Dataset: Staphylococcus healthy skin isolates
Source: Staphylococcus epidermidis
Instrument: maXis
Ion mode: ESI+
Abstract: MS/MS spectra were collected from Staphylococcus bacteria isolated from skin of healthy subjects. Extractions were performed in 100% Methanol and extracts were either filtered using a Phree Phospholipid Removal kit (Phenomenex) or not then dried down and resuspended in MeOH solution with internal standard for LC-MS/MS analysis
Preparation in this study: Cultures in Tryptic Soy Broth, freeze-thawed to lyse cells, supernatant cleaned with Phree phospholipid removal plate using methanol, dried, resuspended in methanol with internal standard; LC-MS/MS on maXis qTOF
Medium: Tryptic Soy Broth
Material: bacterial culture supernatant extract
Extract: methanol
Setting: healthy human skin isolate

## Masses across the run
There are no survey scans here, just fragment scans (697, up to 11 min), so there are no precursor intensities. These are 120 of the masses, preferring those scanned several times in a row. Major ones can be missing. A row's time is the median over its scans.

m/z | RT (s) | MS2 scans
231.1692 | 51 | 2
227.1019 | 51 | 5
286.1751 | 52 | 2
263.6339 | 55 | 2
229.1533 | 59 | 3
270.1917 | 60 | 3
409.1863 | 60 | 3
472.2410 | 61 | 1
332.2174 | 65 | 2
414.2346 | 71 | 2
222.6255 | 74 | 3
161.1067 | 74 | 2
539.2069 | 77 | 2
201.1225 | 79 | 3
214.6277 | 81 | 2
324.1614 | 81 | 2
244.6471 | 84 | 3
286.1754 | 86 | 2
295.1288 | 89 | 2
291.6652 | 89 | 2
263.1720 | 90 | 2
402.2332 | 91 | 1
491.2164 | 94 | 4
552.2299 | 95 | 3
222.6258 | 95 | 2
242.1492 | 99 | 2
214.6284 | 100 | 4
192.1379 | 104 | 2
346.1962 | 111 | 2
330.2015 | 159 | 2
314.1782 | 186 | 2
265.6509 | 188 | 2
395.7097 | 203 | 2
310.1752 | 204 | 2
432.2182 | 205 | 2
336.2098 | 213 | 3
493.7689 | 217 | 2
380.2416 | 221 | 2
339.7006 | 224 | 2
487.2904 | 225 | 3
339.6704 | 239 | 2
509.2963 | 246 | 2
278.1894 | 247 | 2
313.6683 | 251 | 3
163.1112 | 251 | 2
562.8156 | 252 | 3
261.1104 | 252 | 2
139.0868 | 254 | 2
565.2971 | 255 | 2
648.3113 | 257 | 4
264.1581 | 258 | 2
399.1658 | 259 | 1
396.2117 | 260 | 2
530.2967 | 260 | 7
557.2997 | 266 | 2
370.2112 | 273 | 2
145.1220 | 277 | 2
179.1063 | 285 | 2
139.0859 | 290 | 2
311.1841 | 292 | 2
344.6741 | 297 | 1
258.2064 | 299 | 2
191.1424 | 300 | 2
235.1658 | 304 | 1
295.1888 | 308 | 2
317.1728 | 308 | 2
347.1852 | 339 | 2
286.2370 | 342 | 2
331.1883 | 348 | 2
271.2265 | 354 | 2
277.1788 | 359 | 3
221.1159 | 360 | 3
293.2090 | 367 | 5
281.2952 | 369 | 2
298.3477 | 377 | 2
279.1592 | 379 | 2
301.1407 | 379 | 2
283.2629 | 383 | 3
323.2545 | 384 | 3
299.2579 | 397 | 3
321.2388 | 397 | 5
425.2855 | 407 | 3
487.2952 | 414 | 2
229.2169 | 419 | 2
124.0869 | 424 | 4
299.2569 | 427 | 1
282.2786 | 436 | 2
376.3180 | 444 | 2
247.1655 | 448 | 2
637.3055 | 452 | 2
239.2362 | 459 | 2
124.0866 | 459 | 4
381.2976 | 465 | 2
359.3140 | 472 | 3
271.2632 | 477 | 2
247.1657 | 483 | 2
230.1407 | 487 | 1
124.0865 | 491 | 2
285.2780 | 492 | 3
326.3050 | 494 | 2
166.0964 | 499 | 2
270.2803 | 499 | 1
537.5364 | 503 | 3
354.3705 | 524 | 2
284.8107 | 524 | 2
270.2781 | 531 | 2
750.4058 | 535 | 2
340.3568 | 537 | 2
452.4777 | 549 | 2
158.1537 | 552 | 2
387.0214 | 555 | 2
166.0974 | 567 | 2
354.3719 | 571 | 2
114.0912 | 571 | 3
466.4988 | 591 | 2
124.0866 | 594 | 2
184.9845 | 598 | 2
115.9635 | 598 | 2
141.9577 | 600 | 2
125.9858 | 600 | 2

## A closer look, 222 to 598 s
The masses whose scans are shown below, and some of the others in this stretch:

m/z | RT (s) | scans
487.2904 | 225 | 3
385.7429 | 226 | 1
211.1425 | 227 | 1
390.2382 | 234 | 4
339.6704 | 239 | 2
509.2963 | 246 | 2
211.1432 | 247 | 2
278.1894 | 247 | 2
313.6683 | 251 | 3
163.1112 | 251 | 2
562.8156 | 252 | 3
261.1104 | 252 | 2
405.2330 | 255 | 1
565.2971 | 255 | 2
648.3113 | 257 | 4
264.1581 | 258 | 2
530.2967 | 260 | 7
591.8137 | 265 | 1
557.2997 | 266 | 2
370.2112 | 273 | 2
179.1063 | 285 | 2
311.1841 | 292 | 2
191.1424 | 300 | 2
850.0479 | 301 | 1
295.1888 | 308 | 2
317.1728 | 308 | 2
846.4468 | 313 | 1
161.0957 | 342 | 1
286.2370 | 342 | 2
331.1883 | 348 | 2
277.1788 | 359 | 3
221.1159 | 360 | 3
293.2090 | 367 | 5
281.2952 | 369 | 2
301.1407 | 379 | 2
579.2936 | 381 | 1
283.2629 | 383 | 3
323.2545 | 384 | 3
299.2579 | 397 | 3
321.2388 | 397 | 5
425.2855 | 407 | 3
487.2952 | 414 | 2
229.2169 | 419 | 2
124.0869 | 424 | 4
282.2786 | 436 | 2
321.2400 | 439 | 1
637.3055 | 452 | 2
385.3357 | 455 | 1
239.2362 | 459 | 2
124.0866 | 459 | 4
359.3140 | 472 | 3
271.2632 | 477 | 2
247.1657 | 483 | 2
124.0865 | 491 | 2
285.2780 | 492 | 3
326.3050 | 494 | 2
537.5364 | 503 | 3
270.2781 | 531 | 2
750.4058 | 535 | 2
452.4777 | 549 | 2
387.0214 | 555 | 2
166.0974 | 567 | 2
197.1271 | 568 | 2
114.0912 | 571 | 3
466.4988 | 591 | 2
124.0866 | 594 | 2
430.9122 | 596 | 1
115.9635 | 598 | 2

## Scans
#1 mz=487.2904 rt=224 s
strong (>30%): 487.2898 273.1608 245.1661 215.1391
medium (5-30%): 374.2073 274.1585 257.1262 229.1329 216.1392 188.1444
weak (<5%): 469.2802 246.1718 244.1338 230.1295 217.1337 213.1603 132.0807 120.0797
Ion C26H39N4O5+, likely [M+H]+ of C26H38N4O5; structure open.

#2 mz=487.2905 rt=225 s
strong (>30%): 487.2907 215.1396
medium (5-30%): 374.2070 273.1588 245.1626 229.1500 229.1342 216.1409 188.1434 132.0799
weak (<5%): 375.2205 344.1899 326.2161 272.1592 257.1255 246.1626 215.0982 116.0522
Ion C26H39N4O5+, likely [M+H]+ of C26H38N4O5; structure open.

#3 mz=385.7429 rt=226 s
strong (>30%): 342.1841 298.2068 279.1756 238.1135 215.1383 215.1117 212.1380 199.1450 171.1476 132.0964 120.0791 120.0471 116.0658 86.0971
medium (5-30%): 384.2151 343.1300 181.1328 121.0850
Low-mass fragments fit 86.0971 C5H12N+. Possible markers: 86.0971 (leucine or isoleucine immonium). Formula: undetermined. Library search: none.

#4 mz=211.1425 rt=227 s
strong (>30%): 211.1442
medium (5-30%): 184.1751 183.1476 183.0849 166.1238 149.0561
Neutral losses: CO to 183.1476. Ion C11H19N2O2+, likely [M+H]+ of C11H18N2O2; structure open. This scan alone may not settle the call.
Candidates for C11H18N2O2 [M+H]+, with the chance of each:
Cyclo(proline-leucine), CC(C)CC1NC(=O)C2CCCN2C1=O (0.15)
other (0.85)

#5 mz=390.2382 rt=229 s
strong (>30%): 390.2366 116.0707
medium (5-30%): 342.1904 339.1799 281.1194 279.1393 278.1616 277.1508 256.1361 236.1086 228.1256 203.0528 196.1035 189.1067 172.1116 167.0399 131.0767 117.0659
Tentative composition C21H32N3O4+. This scan alone may not settle the call.

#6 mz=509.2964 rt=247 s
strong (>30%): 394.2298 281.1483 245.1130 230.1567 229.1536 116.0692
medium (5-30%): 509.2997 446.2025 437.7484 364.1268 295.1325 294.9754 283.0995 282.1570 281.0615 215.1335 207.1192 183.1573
Low-mass fragments fit 116.0692 C5H10NO2+. Formula: undetermined. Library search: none.

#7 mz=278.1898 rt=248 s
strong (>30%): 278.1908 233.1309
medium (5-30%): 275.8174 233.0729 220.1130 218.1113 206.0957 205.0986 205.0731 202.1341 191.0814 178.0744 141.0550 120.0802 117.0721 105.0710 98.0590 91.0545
Neutral losses: C2H7N to 233.1309. Composition C20H24N+; not identified further.

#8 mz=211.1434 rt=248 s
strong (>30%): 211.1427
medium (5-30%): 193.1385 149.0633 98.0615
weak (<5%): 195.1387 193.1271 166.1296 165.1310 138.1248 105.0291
Composition C11H19N2O2+; not identified further. This scan alone may not settle the call.

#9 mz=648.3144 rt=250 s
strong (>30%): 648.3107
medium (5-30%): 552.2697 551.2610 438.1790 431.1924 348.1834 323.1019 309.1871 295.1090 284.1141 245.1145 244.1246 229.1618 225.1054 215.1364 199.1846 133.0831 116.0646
Tentative composition C31H43N7NaO7+. Another ion of the same compound would help confirm this.

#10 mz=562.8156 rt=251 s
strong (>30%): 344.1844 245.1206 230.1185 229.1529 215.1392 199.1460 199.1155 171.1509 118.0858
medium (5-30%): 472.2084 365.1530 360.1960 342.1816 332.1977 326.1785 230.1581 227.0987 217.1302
Low-mass fragments fit 171.1509 C9H19N2O+, 118.0858 C5H12NO2+. Formula: undetermined. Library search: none.

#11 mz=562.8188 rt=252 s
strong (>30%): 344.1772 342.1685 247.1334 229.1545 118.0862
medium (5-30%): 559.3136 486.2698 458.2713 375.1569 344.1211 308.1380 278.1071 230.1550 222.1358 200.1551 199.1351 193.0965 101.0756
Low-mass fragments fit 118.0862 C5H12NO2+. Formula: undetermined. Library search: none.

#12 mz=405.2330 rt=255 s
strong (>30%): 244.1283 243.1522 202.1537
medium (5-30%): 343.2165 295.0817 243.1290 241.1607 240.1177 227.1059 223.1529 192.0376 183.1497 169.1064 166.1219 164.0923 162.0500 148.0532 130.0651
Neutral losses: C8H13NO5 to 202.1537. Formula: undetermined. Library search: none.

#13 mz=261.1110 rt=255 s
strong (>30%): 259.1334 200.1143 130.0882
Tentative composition C15H17O4+. This scan alone may not settle the call.

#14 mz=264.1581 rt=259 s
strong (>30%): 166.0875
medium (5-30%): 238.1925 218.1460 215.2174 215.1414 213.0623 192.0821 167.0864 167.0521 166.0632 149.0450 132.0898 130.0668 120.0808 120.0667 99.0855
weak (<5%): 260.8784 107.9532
[M+H]+ of C15H21NO3, probably Phe-C6:0, CCCCCC(=O)NC(Cc1ccccc1)C(=O)O.
Candidates for C15H21NO3 [M+H]+, with the chance of each:
Phe-C6:0, CCCCCC(=O)NC(Cc1ccccc1)C(=O)O (0.71)
other (0.29)

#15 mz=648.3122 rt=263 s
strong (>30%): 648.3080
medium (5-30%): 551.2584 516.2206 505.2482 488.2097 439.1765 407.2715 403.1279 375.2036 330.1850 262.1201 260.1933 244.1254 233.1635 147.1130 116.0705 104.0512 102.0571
Ion C31H43N7NaO7+, likely [M+Na]+ of C31H43N7O7; structure open. Another ion of the same compound would help confirm this.

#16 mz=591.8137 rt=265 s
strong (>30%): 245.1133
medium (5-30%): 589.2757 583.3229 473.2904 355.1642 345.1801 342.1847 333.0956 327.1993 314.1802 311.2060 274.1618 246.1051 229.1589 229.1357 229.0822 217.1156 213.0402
Formula: undetermined. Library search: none.

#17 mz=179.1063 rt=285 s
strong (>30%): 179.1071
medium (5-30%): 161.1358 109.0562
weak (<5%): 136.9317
Tentative composition C11H15O2+.

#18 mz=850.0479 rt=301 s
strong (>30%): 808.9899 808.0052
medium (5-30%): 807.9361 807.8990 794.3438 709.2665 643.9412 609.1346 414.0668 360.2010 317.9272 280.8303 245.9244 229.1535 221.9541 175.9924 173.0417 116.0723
Neutral losses: C3H6 to 808.0052. Low-mass fragments fit 116.0723 C5H10NO2+. Formula: undetermined. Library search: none.

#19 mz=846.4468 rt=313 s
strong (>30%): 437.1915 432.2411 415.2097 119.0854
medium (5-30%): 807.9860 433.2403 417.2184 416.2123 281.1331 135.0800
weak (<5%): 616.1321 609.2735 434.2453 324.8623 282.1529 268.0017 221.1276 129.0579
Tentative composition C48H64NO12+. Another ion of the same compound would help confirm this.

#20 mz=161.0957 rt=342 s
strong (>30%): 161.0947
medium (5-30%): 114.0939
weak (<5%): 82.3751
Tentative composition C11H13O+. Possibly formed in the source.

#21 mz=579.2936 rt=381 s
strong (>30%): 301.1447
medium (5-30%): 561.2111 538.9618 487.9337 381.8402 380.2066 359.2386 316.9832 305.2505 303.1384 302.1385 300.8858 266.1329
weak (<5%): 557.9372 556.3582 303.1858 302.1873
[2M+Na]+ of C16H22O4; a weak lead is Butyl isobutyl phthalate, CCCCOC(=O)c1ccccc1C(=O)OCC(C)C or something close to it. Class: Benzene and substituted derivatives. Another ion of the same compound would help confirm this.

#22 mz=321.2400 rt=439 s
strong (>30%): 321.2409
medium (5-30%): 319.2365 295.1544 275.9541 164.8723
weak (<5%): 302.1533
Tentative composition C18H34NaO3+. Another ion of the same compound would help confirm this.

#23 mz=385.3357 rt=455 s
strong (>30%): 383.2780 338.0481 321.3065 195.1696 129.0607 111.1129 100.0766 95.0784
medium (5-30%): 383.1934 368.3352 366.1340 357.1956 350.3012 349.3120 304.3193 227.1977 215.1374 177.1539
Neutral losses: H2O + NH3 to 350.3012, 2 H2O to 349.3120. Formula: undetermined. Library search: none.

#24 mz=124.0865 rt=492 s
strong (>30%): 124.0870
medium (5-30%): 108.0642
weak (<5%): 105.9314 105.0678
Tentative composition C6H10N3+.

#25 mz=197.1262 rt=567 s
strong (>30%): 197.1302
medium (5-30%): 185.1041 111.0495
Tentative composition C10H17N2O2+. This scan alone may not settle the call.

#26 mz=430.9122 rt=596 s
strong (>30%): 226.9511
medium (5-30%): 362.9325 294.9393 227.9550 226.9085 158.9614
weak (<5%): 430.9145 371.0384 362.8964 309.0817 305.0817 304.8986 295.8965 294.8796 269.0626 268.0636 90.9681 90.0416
Likely salt cluster ion.

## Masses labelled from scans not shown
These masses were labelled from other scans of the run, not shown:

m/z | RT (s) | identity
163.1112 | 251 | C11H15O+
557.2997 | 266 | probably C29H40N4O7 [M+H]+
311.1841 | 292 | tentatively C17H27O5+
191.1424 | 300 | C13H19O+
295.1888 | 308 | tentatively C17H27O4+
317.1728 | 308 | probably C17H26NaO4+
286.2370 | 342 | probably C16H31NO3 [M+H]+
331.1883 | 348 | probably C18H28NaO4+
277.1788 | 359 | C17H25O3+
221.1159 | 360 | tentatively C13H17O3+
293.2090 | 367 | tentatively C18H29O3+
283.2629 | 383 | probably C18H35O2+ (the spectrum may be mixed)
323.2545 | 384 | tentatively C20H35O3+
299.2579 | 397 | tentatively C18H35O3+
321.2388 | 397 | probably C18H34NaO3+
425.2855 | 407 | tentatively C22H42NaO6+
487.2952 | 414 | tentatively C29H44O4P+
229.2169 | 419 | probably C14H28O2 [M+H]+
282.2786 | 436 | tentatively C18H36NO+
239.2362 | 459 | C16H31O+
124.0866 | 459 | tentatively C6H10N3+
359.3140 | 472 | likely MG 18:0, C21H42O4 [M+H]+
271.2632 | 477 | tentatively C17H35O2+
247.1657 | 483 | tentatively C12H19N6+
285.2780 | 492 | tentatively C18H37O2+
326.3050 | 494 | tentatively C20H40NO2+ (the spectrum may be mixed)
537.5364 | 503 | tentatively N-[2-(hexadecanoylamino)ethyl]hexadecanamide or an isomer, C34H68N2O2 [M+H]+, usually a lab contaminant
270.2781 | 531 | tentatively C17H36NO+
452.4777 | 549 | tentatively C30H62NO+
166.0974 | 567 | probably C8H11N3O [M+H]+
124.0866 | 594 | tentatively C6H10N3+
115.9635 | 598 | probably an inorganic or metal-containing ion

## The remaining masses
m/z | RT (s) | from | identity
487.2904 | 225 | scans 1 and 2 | probably C26H38N4O5 [M+H]+
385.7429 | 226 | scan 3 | unknown
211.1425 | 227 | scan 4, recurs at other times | probably C11H18N2O2 [M+H]+ (perhaps background, or a peak's tail)
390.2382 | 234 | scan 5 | tentatively C21H32N3O4+
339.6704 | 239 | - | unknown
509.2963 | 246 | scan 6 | unknown
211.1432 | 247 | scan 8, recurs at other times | probably C11H19N2O2+ (perhaps background, or a peak's tail)
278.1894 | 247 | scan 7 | probably C20H24N+
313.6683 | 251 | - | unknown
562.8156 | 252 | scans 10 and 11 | unknown
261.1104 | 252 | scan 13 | tentatively C15H17O4+
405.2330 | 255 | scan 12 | unknown
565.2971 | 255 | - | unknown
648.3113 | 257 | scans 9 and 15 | probably C31H43N7O7 [M+Na]+
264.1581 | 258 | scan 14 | likely Phe-C6:0, C15H21NO3 [M+H]+
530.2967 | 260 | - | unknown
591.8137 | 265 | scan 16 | unknown
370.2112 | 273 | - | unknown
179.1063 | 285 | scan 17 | tentatively C11H15O2+
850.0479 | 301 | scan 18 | unknown
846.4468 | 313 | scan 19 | tentatively C48H64NO12+
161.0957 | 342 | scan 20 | tentatively C11H13O+
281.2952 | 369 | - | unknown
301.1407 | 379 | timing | probably [M+Na]+ of the molecule that gives 579.2936 (tentatively Butyl isobutyl phthalate or an isomer), usually a lab contaminant
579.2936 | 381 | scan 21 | tentatively Butyl isobutyl phthalate or an isomer, C16H22O4 [2M+Na]+, usually a lab contaminant
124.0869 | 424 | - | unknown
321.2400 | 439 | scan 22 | tentatively C18H34NaO3+
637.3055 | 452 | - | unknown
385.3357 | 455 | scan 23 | unknown
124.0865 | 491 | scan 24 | tentatively C6H10N3+
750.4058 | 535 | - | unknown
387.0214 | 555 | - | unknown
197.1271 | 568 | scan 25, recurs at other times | tentatively C10H17N2O2+ (perhaps background, or a peak's tail)
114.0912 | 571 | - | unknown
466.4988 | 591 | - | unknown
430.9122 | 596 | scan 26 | probably a salt cluster ion

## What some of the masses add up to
- At 381 s, 2 masses probably come from one molecule, tentatively Butyl isobutyl phthalate or an isomer (C16H22O4), usually a lab contaminant: 579.2936 [2M+Na]+ and 301.1407 [M+Na]+.